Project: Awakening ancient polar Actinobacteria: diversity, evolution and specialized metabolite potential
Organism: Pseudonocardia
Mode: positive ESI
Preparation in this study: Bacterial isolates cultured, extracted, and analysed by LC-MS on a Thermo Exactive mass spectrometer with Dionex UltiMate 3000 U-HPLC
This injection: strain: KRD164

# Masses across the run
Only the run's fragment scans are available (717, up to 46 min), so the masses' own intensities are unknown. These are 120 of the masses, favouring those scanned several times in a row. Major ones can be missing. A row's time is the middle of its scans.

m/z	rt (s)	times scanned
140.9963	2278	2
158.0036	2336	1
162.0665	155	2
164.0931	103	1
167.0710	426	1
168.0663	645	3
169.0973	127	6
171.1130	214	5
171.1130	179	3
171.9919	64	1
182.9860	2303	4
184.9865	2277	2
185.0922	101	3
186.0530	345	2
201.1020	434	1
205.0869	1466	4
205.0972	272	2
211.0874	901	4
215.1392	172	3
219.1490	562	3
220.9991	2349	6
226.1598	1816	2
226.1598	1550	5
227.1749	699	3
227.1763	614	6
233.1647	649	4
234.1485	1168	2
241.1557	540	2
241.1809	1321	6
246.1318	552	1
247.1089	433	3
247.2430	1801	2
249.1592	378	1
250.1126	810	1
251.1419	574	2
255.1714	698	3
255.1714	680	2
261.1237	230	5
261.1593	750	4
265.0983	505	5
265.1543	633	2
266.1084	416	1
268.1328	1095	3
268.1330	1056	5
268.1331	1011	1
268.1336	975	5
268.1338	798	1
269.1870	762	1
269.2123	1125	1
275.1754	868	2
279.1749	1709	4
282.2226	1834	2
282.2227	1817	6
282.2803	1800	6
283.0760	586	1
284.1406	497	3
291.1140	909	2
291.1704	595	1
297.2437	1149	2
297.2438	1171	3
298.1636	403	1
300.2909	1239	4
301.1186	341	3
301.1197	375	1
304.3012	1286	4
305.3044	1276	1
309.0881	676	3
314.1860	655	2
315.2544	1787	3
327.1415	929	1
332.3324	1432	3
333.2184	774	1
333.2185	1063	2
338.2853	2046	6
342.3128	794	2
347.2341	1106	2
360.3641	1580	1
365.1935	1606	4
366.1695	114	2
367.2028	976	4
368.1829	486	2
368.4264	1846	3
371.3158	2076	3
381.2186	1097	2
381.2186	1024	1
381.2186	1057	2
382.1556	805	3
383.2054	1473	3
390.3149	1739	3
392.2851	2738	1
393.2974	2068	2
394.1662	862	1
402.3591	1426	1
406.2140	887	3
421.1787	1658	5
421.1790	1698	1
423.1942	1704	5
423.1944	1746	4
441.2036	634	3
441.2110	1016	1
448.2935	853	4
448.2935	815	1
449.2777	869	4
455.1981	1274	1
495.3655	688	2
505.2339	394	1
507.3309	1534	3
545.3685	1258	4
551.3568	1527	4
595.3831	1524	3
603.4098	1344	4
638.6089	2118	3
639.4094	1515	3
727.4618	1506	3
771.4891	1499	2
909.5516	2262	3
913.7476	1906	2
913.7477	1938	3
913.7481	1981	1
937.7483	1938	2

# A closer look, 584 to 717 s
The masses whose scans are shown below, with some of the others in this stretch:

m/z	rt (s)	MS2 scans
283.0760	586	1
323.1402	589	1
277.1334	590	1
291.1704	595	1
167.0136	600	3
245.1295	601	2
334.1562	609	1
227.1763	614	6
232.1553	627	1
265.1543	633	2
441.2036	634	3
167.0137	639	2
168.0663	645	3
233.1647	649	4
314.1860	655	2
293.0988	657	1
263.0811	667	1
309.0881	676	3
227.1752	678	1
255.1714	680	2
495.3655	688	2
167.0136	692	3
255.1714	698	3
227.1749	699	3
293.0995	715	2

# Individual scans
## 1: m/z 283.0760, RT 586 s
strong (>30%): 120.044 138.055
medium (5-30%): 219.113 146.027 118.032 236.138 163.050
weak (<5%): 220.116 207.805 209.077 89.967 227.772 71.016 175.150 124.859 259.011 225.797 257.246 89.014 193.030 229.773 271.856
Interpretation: Ion C12H15N2O4S+, likely [M+H]+ of C12H14N2O4S; structure open.
Peak assignments:
  118.032: C4H8NOS+
  120.044: C7H6NO+
  138.055: C7H8NO2+
  146.027: C5H8NO2S+
  163.050: C8H7N2O2+
  219.113: C12H15N2O2+ (loss of O2S)

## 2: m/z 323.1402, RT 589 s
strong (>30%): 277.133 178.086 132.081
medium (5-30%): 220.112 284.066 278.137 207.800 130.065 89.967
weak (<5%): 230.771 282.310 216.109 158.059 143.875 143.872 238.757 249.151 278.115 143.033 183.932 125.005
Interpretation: Ion C19H19N2O3+, likely [M+H]+ of C19H18N2O3; structure open. Likely class: Carboxylic acids and derivatives.
Peak assignments:
  130.065: C9H8N+
  132.081: C9H10N+
  178.086: C10H12NO2+
  220.112: C16H14N+
  277.133: C18H17N2O+ (loss of CH2O2)

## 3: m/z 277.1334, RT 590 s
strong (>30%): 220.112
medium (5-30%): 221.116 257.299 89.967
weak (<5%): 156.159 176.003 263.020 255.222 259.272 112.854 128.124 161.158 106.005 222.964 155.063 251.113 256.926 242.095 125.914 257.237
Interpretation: Ion formula probably C18H17N2O+. This scan alone may not settle the call.
Peak assignments:
  220.112: C16H14N+ (loss of C2H3NO)

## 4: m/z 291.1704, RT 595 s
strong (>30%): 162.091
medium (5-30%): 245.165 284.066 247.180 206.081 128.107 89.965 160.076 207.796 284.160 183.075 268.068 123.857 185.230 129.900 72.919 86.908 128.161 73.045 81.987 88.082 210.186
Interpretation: Ranked ion formulas (unconfirmed): C16H23N2O3+ 0.34. Losses from the precursor: CO2 to 247.180, CH2O2 to 245.165. Low-mass fragments fit 128.107 C7H14NO+.

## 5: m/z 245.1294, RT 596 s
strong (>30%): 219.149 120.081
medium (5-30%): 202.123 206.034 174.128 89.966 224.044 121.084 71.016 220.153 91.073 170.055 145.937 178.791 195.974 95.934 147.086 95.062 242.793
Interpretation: Composition C14H17N2O2+; not identified further. This scan alone may not settle the call. Much of the strong signal is not assigned to this ion.

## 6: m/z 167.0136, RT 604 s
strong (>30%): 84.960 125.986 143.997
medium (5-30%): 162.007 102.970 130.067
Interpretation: Reads as inorganic or metal-containing ion.

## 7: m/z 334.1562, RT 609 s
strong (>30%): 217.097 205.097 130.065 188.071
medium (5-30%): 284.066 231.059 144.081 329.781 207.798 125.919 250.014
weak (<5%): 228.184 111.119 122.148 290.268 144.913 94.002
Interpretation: [M+H]+ of C20H19N3O2; probably O=C(O)C(Cc1c[nH]c2ccccc12)NCc1c[nH]c2ccccc12 or a near isomer.
Peak assignments:
  130.065: C9H8N+
  144.081: C10H10N+
  188.071: C11H10NO2+
  205.097: C11H13N2O2+
  217.097: C12H13N2O2+
Ranked candidates for C20H19N3O2 [M+H]+:
  O=C(O)C(Cc1c[nH]c2ccccc12)NCc1c[nH]c2ccccc12 0.41
  other 0.59

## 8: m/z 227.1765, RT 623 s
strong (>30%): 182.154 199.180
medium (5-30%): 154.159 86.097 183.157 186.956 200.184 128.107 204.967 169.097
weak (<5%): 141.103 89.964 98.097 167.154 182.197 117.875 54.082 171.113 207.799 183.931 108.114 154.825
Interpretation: Ion C12H23N2O2+, likely [M+H]+ of C12H22N2O2; structure open. Likely class: Carboxylic acids and derivatives.
Peak assignments:
  86.097: C5H12N+
  128.107: C7H14NO+ (loss of C5H9NO)
  141.103: C7H13N2O+ (loss of C5H10O)
  154.159: C10H20N+ (loss of C2H3NO2)
  169.097: C8H13N2O2+ (loss of C4H10)
  182.154: C11H20NO+ (loss of CH3NO)
  199.180: C11H23N2O+ (loss of CO)
Ranked candidates for C12H22N2O2 [M+H]+:
  Cyclo(L-leucyl-leucyl), CC(C)CC1NC(=O)C(CC(C)C)NC1=O 0.28
  Cyclo-(Leu-Ile), CCC(C)C1N=C(O)C(CC(C)C)N=C1O 0.14
  cyclo(L-isoleucyl-isoleucyl), CCC(C)C1NC(=O)C(C(C)CC)NC1=O 0.07
  other 0.51

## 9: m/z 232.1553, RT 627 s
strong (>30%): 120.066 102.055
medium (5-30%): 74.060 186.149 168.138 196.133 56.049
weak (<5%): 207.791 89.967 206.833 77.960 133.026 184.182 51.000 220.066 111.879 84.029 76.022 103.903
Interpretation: Composition C11H22NO4+; not identified further. Likely class: Carboxylic acids and derivatives.
Peak assignments:
  56.049: C3H6N+
  74.060: C3H8NO+
  102.055: C4H8NO2+
  120.066: C4H10NO3+
  168.138: C10H18NO+ (loss of CH2O2 + H2O)
  186.149: C10H20NO2+ (loss of CH2O2)
  196.133: C11H18NO2+ (loss of 2 H2O)

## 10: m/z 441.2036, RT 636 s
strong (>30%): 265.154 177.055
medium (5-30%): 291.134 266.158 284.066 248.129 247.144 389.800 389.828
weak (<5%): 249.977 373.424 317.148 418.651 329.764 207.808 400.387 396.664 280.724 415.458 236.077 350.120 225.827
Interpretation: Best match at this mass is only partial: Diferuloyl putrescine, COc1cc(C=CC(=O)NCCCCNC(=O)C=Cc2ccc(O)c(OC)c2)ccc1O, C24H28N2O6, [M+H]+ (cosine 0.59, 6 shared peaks).

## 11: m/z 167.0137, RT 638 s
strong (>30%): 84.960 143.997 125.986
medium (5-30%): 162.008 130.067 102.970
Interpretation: Reads as inorganic or metal-containing ion.

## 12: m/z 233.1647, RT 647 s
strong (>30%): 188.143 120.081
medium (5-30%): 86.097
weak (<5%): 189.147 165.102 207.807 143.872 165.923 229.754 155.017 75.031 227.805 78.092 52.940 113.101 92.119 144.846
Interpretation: Ion formula probably C14H21N2O+. This spectrum alone may not be enough to confirm it.
Peak assignments:
  86.097: C5H12N+
  120.081: C8H10N+
  165.102: C9H13N2O+ (loss of C5H8)
  188.143: C13H18N+ (loss of CH3NO)

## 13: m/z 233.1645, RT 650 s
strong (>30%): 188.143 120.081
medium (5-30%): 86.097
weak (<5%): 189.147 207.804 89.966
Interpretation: Composition C14H21N2O+; not identified further. Likely class: Carboxylic acids and derivatives.
Peak assignments:
  86.097: C5H12N+
  120.081: C8H10N+
  188.143: C13H18N+ (loss of CH3NO)

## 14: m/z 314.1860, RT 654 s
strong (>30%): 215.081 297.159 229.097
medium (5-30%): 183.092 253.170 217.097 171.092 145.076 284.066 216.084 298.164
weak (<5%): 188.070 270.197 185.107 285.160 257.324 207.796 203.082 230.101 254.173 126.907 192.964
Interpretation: Losses from the precursor: NH3 to 297.159. Low-mass fragments fit 171.092 C11H11N2+, 145.076 C9H9N2+.

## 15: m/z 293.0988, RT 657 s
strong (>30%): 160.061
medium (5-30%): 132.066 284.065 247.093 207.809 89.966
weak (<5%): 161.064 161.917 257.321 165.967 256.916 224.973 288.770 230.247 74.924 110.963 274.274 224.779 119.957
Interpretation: Ion formula probably C10H17N2O8+. This spectrum alone may not be enough to confirm it.
Peak assignments:
  132.066: C5H10NO3+
  160.061: C6H10NO4+
  247.093: C9H15N2O6+ (loss of CH2O2)
Ranked candidates for C10H16N2O8 [M+H]+:
  EDTA, O=C(O)CN(CCN(CC(=O)O)CC(=O)O)CC(=O)O 0.42
  other 0.58

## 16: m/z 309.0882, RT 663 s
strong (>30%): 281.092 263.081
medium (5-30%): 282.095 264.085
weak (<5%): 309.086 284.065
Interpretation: Likely Flazin, O=C(O)c1cc2c([nH]c3ccccc32)c(-c2ccc(CO)o2)n1 (C17H12N2O4, [M+H]+).
Peak assignments:
  263.081: C16H11N2O2+ (loss of CH2O2)
  281.092: C16H13N2O3+ (loss of CO)
  309.086: C17H13N2O4+ (precursor)
Ranked candidates for C17H12N2O4 [M+H]+:
  Flazin, O=C(O)c1cc2c([nH]c3ccccc32)c(-c2ccc(CO)o2)n1 0.76
  other 0.24

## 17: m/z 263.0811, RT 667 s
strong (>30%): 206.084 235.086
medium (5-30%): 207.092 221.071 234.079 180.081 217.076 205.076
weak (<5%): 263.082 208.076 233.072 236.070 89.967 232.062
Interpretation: Ion C16H11N2O2+, likely [M+H]+ of C16H10N2O2; structure open.
Peak assignments:
  180.081: C13H10N+ (loss of C3HNO2)
  205.076: C14H9N2+ (loss of C2H2O2)
  206.084: C14H10N2+•
  207.092: C14H11N2+ (loss of C2O2)
  217.076: C15H9N2+ (loss of CH2O2)
  221.071: C14H9N2O+ (loss of C2H2O)
  235.086: C15H11N2O+ (loss of CO)
  263.082: C16H11N2O2+ (precursor)
Ranked candidates for C16H10N2O2 [M+H]+:
  Styelsamine C, O=Cc1cc(O)c2nccc3c2c1Nc1ccccc1-3 0.35
  3,8-dihydroindolo[7,6-g]indole-1,6-dicarbaldehyde, O=Cc1c[nH]c2c1ccc1c2ccc2c(C=O)c[nH]c21 0.07
  2,3-bis(furan-2-yl)quinoxaline, c1coc(-c2nc3ccccc3nc2-c2ccco2)c1 0.06
  other 0.52

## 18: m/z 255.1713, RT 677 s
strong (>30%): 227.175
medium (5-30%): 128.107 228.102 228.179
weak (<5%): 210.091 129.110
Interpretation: Ion formula probably C13H23N2O3+. Likely class: Carboxylic acids and derivatives.
Peak assignments:
  128.107: C7H14NO+
  227.175: C12H23N2O2+ (loss of CO)

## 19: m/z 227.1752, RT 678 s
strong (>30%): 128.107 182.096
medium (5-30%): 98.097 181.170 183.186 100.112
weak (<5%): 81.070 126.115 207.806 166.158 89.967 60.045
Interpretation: Ion C12H23N2O2+, likely [M+H]+ of C12H22N2O2; structure open.
Peak assignments:
  98.097: C6H12N+
  100.112: C6H14N+
  128.107: C7H14NO+ (loss of C5H9NO)
  181.170: C11H21N2+ (loss of CH2O2)
  183.186: C11H23N2+ (loss of CO2)

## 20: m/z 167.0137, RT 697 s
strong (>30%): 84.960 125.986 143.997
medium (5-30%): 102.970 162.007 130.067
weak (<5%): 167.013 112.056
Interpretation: Reads as inorganic or metal-containing ion.

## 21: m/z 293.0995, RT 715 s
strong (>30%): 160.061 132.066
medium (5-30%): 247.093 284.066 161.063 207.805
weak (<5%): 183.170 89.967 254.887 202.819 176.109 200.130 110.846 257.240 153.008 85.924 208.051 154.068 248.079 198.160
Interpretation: Losses from the precursor: CH2O2 to 247.093. Low-mass fragments fit 132.066 C5H10NO3+.

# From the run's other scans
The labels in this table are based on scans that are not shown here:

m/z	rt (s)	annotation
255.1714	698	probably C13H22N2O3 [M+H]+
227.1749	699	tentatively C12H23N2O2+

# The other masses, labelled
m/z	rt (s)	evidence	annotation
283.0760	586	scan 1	probably C12H14N2O4S [M+H]+
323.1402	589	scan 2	probably C19H18N2O3 [M+H]+
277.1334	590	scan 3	tentatively C18H17N2O+
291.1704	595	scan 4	not assigned
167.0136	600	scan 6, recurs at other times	probably an inorganic or metal-containing ion (perhaps background, or a peak's tail)
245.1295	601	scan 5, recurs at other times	probably C14H17N2O2+ (the spectrum may be mixed) (perhaps background, or a peak's tail)
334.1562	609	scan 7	likely O=C(O)C(Cc1c[nH]c2ccccc12)NCc1c[nH]c2ccccc12 or an isomer, C20H19N3O2 [M+H]+
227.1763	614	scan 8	probably C12H22N2O2 [M+H]+
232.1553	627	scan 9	C11H22NO4+
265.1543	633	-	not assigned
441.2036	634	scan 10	not assigned
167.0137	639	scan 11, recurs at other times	probably an inorganic or metal-containing ion (perhaps background, or a peak's tail)
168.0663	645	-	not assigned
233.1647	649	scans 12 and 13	tentatively C14H21N2O+
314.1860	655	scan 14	not assigned
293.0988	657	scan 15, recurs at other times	tentatively C10H17N2O8+ (perhaps background, or a peak's tail)
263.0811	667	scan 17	probably C16H10N2O2 [M+H]+
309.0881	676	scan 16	likely Flazin, C17H12N2O4 [M+H]+
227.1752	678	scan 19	probably C12H22N2O2 [M+H]+
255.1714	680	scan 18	tentatively C13H23N2O3+
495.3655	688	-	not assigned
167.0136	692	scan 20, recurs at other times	probably an inorganic or metal-containing ion (perhaps background, or a peak's tail)
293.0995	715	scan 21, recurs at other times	not assigned (perhaps background, or a peak's tail)